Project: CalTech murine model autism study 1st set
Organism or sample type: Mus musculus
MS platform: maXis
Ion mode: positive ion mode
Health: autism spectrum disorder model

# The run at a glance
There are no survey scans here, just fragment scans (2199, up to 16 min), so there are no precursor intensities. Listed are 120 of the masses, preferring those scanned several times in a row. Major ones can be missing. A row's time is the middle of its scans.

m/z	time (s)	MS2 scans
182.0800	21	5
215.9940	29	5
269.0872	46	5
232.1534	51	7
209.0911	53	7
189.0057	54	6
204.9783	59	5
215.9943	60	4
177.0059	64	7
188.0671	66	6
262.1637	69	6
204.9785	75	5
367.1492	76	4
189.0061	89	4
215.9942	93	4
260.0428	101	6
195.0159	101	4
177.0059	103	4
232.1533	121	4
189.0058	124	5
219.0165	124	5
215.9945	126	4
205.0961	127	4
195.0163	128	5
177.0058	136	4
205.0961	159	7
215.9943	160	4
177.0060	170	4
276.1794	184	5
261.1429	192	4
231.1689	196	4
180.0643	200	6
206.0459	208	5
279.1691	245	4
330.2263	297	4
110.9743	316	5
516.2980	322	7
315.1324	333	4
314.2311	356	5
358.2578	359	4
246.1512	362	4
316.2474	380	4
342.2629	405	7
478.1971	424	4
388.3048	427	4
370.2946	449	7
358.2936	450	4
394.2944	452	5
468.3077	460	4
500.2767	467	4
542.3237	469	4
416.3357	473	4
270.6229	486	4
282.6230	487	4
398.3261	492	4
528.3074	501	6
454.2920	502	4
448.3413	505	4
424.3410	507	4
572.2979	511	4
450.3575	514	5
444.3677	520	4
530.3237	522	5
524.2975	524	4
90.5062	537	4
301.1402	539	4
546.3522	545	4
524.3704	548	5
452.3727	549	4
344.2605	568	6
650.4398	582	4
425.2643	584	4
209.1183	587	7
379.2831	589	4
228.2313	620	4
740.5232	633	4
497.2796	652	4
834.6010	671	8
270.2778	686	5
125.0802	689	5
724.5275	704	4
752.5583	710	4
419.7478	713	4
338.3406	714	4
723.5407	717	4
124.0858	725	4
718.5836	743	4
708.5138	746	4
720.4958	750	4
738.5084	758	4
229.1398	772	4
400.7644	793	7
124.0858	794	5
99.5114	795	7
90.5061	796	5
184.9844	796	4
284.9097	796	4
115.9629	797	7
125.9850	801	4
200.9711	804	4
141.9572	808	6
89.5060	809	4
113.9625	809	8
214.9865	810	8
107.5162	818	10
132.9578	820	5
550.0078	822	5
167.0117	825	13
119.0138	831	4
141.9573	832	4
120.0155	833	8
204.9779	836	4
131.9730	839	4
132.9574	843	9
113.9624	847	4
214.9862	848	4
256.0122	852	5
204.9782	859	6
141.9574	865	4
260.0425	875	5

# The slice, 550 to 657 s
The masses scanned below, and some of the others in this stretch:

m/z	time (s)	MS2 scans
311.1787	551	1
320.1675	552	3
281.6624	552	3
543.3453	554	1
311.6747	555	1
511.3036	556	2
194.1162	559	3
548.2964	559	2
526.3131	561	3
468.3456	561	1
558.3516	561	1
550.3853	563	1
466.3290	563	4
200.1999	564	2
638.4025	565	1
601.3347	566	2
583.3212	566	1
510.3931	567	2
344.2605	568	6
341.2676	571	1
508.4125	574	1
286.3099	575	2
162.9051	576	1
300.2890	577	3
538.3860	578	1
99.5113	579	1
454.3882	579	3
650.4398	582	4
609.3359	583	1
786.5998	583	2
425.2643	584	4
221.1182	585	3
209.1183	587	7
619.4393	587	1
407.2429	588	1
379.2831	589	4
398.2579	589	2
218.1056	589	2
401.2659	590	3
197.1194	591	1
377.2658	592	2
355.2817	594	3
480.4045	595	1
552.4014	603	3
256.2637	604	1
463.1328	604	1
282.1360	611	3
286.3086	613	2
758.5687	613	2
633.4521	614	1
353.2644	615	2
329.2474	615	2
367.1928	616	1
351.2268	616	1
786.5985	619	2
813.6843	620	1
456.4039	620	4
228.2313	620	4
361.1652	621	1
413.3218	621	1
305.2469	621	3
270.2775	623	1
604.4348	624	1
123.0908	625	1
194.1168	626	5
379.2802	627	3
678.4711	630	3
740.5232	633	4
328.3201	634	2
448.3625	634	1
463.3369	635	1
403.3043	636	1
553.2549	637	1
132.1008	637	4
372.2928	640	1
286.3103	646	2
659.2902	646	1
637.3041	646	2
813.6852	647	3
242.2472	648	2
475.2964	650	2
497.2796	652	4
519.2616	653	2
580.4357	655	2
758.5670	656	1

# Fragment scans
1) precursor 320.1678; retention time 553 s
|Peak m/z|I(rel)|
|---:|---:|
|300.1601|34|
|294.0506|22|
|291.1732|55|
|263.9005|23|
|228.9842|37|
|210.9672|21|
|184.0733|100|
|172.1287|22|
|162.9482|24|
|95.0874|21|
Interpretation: Neutral losses: HF to 300.1601.

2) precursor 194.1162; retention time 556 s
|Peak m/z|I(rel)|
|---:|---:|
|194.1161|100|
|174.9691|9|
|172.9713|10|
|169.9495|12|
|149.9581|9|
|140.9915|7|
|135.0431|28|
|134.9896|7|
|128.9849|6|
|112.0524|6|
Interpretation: The ion is C11H16NO2+. This scan alone may not settle the call.

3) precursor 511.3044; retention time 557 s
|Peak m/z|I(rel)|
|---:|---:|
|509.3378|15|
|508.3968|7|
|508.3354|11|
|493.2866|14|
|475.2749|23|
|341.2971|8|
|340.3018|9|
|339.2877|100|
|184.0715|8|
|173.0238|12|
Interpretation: Tentative composition C31H43O6+.

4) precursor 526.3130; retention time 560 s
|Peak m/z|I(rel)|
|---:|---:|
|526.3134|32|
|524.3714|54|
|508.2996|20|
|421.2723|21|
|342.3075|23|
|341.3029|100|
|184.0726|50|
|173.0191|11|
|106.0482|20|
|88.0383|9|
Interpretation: [M+H]+ of LPS 18:0, C24H48NO9P. Confidence 0.92.
Annotated peaks:
  88.0383: C3H6NO2+
  173.0191: C3H10O6P+
  184.0726: C5H15NO4P+
  341.3029: C21H41O3+
  508.2996: C24H47NO8P+ (loss of H2O)
  526.3134: C24H49NO9P+ precursor

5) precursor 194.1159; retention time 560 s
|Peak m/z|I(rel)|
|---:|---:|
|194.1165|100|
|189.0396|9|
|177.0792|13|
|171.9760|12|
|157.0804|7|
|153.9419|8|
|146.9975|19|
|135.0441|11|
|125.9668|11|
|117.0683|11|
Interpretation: The ion is C11H16NO2+. This scan alone may not settle the call.

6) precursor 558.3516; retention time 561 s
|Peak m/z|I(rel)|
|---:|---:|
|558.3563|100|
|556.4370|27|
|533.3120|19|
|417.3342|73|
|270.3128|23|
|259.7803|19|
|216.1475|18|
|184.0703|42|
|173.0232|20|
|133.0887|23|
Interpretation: Level 4: C29H53NO7P+.
Annotated peaks:
  270.3128: C18H40N+
  417.3342: C27H45O3+
  558.3563: C29H53NO7P+ precursor

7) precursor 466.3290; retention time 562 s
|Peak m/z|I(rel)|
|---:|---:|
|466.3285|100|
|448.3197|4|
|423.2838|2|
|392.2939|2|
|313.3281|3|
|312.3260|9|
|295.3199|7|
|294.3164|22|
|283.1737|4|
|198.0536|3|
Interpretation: The ion is C23H49NO6P+. This scan alone may not settle the call.

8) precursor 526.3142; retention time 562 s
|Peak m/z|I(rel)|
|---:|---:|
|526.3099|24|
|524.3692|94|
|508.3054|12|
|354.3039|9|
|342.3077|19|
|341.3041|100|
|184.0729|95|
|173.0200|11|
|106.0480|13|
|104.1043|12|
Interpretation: A weak lead: LPS 18:0, C24H48NO9P, [M+H]+. This scan alone may not settle the call. Confidence 0.69.
Annotated peaks:
  173.0200: C3H10O6P+
  184.0729: C5H15NO4P+
  341.3041: C21H41O3+
  526.3099: C24H49NO9P+ precursor

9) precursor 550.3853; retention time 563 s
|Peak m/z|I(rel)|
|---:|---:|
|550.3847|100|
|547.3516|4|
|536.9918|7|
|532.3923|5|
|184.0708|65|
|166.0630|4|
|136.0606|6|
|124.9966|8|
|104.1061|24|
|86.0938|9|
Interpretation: Level 3: LPC 20:1 | C28H56NO7P | [M+H]+.
Annotated peaks:
  104.1061: C5H14NO+
  136.0606: C4H10NO4+
  550.3847: C28H57NO7P+ precursor

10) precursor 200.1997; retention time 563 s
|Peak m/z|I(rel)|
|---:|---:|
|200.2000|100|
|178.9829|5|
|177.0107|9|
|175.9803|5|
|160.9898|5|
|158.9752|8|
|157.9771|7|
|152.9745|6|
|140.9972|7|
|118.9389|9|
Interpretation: Tentative composition C12H26NO+. This scan alone may not settle the call.

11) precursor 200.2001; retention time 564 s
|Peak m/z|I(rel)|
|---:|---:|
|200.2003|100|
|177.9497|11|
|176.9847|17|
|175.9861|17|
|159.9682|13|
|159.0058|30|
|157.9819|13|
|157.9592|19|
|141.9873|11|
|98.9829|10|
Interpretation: Tentative composition C12H26NO+. Some main peaks are unassigned, so the spectrum may be mixed.

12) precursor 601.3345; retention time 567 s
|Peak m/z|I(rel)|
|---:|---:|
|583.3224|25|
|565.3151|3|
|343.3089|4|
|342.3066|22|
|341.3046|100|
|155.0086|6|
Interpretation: [M+H]+ of LPI 18:0, C27H53O12P. Confidence 0.94.
Annotated peaks:
  155.0086: C3H8O5P+
  341.3046: C21H41O3+
  583.3224: C27H52O11P+ (loss of H2O)

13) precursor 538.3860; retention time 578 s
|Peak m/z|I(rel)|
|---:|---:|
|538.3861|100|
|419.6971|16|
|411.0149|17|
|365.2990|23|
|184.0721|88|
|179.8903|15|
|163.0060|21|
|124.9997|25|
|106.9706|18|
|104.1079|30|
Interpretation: Level 3: LPC 19:0 | C27H56NO7P | [M+H]+.
Annotated peaks:
  124.9997: C2H6O4P+
  184.0721: C5H15NO4P+
  538.3861: C27H57NO7P+ precursor

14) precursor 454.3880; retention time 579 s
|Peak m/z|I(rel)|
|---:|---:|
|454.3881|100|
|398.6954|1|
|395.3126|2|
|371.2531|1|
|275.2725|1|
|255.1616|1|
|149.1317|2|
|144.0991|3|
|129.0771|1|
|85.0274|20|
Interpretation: The ion is C27H52NO4+. Confidence 0.98.
Annotated peaks:
  85.0274: C4H5O2+
  149.1317: C11H17+
  275.2725: C20H35+
  395.3126: C24H43O4+ (loss of C3H9N)
  454.3881: C27H52NO4+ precursor

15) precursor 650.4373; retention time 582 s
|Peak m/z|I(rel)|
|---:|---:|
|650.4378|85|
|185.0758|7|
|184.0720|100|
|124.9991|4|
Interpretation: Probably PC 25:1;O, C33H64NO9P, as [M+H]+. This scan alone may not settle the call. Confidence 0.70.
Annotated peaks:
  184.0720: C5H15NO4P+
  650.4378: C33H65NO9P+ precursor

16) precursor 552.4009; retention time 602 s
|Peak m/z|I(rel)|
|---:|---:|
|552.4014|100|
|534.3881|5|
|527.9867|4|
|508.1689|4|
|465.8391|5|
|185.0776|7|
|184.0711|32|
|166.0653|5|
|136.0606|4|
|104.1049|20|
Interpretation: A weak lead: LPC 20:0, C28H58NO7P, [M+H]+.

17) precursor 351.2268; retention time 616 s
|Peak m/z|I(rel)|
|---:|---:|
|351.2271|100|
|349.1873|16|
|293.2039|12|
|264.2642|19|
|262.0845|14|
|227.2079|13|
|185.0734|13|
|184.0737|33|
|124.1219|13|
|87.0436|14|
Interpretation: No confident match or formula.

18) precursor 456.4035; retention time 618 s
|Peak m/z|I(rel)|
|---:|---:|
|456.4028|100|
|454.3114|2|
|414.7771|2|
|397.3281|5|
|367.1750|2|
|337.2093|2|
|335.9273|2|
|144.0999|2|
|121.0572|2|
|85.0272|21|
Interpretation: CAR 20:0, C27H53NO4, [M+H]+; acylcarnitine by its class-specific fragments.
Annotated peaks:
  85.0272: C4H5O2+
  397.3281: C24H45O4+ (loss of C3H9N)
  456.4028: C27H54NO4+ precursor

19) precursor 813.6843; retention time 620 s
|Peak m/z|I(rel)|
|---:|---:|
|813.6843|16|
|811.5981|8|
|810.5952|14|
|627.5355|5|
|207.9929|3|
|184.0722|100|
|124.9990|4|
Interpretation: SM 42:2;O2, C47H93N2O6P, [M+H]+; sphingomyelin by its class-specific fragments. Only the total of carbons and double bonds is known.
Annotated peaks:
  124.9990: C2H6O4P+
  184.0722: C5H15NO4P+
  813.6843: C47H94N2O6P+ precursor

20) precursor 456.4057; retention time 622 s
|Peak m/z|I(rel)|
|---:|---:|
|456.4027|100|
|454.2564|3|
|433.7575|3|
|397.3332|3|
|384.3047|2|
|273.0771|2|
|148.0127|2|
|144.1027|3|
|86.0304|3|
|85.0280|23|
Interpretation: Tentative composition C27H54NO4+. This scan alone may not settle the call. Confidence 0.80.
Annotated peaks:
  85.0280: C4H5O2+
  456.4027: C27H54NO4+ precursor

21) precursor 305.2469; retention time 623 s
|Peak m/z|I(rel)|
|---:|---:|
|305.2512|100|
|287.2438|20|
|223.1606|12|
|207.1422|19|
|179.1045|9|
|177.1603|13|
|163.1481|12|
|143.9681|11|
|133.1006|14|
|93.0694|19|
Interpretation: Unknown.

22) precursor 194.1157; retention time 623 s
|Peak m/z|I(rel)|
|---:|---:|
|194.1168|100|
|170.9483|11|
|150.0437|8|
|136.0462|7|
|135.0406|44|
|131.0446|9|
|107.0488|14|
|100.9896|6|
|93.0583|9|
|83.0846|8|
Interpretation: Not annotated.

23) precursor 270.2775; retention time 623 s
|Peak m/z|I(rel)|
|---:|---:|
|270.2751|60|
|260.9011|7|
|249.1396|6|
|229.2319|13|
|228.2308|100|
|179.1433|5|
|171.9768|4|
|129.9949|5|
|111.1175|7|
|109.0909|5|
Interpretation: Ranked ion formulas (unconfirmed): C17H36NO+, score 0.09. Neutral losses: C3H6 to 228.2308.

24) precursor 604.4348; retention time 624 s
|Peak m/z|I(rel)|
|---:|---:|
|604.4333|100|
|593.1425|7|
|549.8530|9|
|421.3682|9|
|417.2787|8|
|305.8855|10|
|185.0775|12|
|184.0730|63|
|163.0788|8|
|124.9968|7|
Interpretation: [M+H]+ of LPC 24:2, C32H62NO7P (rule-based lipid annotation).
Annotated peaks:
  184.0730: C5H15NO4P+
  421.3682: C30H47N+•
  604.4333: C32H63NO7P+ precursor

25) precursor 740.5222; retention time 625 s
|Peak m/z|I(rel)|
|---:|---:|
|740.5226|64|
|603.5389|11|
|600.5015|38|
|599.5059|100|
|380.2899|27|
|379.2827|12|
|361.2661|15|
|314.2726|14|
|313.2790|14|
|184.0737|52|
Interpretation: Tentative composition C41H75NO8P+. Confidence 0.88. Class: Glycerophospholipids.
Annotated peaks:
  379.2827: C23H39O4+
  380.2899: C19H43NO4P+
  740.5226: C41H75NO8P+ precursor

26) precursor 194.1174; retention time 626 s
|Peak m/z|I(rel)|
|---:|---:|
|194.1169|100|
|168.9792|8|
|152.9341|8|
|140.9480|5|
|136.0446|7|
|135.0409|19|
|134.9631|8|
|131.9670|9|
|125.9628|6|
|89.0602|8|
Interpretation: The ion is C11H16NO2+. This scan alone may not settle the call.

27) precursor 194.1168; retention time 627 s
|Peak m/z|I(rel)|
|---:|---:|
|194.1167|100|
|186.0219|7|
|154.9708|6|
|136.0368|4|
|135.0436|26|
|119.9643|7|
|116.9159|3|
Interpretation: The ion is C11H16NO2+.

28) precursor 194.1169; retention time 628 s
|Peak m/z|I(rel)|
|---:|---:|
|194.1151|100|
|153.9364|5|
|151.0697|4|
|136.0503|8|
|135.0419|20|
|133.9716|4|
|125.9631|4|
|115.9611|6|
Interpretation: Tentative composition C11H16NO2+.

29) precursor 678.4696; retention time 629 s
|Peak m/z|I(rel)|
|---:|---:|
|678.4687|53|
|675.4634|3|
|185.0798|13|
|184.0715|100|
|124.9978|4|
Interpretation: Likely formula C35H68NO9P ([M+H]+, ion C35H69NO9P+). Confidence 0.76.
Annotated peaks:
  184.0715: C5H15NO4P+
  185.0798: C9H13O4+
  678.4687: C35H69NO9P+ precursor

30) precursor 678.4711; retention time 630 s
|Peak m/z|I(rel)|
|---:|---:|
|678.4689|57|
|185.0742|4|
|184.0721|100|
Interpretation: The ion is C35H69NO9P+. Confidence 0.94. Class: Glycerophospholipids. This scan alone may not settle the call.
Annotated peaks:
  184.0721: C5H15NO4P+
  678.4689: C35H69NO9P+ precursor

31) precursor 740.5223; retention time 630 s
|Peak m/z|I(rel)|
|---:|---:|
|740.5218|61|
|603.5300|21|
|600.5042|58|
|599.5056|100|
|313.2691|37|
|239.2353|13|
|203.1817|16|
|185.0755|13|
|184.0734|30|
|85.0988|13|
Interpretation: The ion is C41H75NO8P+. This scan alone may not settle the call.

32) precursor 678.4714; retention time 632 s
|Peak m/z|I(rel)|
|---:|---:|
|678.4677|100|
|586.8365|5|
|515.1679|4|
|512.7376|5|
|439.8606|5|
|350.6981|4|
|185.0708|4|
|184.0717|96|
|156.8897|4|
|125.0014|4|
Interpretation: Likely formula C35H68NO9P ([M+H]+, ion C35H69NO9P+). This scan alone may not settle the call. Confidence 0.74.
Annotated peaks:
  184.0717: C5H15NO4P+
  678.4677: C35H69NO9P+ precursor

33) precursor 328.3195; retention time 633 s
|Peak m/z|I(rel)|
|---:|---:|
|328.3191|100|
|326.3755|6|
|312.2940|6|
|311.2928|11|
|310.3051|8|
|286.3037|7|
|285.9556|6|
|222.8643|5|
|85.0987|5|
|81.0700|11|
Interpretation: The ion is C20H42NO2+.

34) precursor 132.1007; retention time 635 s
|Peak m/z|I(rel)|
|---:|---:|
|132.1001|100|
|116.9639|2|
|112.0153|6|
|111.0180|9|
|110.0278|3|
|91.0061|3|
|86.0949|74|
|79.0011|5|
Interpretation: Neutral losses: CH2O2 to 86.0949.

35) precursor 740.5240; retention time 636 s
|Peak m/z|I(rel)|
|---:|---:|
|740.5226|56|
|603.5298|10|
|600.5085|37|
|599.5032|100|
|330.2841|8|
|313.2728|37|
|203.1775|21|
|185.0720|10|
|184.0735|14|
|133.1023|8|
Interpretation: Tentative composition C41H75NO8P+. This scan alone may not settle the call.

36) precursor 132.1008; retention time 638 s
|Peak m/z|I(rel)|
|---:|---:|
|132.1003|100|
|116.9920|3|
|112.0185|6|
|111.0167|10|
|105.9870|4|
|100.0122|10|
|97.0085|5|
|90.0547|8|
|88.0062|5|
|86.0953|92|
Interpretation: [M+H]+ of C6H13NO2; a weak lead is Leucine, CC(C)CC(N)C(=O)O or something close to it. Confidence 0.55. Class: Carboxylic acids and derivatives. This scan alone may not settle the call.
Annotated peaks:
  86.0953: C5H12N+ (loss of CH2O2)
  90.0547: C3H8NO2+ (loss of C3H6)
  132.1003: C6H14NO2+ precursor

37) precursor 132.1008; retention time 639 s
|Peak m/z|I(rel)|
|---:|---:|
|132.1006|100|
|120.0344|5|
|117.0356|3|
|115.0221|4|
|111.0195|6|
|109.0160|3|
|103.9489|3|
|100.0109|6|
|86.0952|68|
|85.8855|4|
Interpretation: [M+H]+ of C6H13NO2; a weak lead is Leucine, CC(C)CC(N)C(=O)O or something close to it. Confidence 0.53. Class: Carboxylic acids and derivatives. This scan alone may not settle the call.
Annotated peaks:
  86.0952: C5H12N+ (loss of CH2O2)
  132.1006: C6H14NO2+ precursor

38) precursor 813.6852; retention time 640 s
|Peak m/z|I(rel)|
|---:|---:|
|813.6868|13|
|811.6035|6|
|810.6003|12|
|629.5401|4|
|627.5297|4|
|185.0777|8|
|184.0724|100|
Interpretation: sphingomyelin; SM 42:2;O2; C47H93N2O6P; [M+H]+. Only the total of carbons and double bonds is known.
Annotated peaks:
  184.0724: C5H15NO4P+
  813.6868: C47H94N2O6P+ precursor

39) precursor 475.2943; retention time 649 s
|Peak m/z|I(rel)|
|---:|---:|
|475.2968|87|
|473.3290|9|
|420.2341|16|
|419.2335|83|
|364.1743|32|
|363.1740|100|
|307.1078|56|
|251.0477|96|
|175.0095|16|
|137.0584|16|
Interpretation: The ion is C28H44O4P+. This scan alone may not settle the call.

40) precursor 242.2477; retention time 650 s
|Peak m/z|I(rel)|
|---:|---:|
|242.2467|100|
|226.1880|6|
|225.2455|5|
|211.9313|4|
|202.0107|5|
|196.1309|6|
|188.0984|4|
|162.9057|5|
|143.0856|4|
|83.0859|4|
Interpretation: Tentative composition C15H32NO+. This scan alone may not settle the call.

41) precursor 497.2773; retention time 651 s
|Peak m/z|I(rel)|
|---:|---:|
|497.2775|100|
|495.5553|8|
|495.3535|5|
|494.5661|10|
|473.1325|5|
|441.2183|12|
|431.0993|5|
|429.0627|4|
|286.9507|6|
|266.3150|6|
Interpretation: The ion is C28H43NaO4P+. Another ion of the same compound would help confirm this.

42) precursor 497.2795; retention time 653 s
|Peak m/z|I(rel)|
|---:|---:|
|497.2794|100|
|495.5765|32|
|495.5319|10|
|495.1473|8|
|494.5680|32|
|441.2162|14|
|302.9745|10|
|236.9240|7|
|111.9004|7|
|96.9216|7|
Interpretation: Neutral losses: C4H8 to 441.2162.

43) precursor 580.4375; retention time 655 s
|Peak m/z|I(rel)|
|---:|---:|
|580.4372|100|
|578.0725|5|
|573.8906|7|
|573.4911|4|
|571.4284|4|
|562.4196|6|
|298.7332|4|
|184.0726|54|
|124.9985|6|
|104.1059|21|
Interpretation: Unassigned.

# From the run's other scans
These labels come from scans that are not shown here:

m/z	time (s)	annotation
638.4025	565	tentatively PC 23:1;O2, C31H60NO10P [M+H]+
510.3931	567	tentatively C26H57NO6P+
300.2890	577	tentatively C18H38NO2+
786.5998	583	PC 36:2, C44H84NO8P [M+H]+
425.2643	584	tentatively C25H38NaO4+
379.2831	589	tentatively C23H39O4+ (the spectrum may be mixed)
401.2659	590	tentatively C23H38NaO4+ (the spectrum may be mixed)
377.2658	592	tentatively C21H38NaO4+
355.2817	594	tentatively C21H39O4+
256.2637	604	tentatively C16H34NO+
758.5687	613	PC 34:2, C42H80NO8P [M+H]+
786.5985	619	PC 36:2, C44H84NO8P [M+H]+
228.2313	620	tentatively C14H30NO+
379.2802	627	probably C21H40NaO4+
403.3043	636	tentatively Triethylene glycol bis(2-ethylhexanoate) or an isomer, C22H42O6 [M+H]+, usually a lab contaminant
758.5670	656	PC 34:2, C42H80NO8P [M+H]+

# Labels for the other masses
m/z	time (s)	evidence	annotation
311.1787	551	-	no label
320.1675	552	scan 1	no label
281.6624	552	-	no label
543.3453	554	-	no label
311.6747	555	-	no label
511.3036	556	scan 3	tentatively C31H43O6+
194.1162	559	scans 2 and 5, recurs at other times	probably C11H16NO2+ (perhaps background, or a peak's tail)
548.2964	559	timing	probably [M+Na]+ of the molecule that gives 526.3131 (LPS 18:0)
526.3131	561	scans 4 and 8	LPS 18:0, C24H48NO9P [M+H]+
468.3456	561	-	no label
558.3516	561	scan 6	C29H53NO7P+
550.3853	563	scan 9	LPC 20:1, C28H56NO7P [M+H]+
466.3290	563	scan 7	probably C23H49NO6P+
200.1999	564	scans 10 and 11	tentatively C12H26NO+
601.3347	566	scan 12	LPI 18:0, C27H53O12P [M+H]+
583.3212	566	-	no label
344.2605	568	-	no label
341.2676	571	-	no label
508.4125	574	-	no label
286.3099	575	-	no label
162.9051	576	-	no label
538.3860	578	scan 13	LPC 19:0, C27H56NO7P [M+H]+
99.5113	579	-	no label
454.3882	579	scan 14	C27H52NO4+
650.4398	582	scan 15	likely PC 25:1;O, C33H64NO9P [M+H]+
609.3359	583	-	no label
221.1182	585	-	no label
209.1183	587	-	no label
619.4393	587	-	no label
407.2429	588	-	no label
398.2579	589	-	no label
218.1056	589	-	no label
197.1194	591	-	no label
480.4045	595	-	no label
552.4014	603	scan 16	tentatively LPC 20:0, C28H58NO7P [M+H]+
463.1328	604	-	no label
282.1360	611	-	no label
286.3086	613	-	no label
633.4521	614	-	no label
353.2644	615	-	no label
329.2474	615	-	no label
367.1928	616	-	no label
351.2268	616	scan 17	no label
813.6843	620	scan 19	SM 42:2;O2, C47H93N2O6P [M+H]+
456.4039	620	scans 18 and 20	CAR 20:0, C27H53NO4 [M+H]+
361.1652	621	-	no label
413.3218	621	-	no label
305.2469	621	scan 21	no label
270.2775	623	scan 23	no label
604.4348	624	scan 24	LPC 24:2, C32H62NO7P [M+H]+
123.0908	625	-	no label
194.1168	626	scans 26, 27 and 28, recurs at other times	probably C11H16NO2+ (perhaps background, or a peak's tail)
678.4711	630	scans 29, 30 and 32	probably C35H68NO9P [M+H]+
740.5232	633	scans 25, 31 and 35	tentatively C41H75NO8P+
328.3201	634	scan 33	probably C20H42NO2+
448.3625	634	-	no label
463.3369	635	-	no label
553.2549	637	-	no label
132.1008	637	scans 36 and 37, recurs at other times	tentatively Leucine or an isomer, C6H13NO2 [M+H]+ (perhaps background, or a peak's tail)
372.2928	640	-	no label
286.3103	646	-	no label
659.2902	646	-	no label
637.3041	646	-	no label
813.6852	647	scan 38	SM 42:2;O2, C47H93N2O6P [M+H]+
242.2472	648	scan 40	tentatively C15H32NO+
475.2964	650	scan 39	probably C28H44O4P+
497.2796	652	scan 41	probably C28H43NaO4P+
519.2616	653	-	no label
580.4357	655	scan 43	no label

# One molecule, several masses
- At 561 s, 2 masses probably come from one molecule, LPS 18:0 (C24H48NO9P): 526.3131 [M+H]+ and 548.2964 [M+Na]+.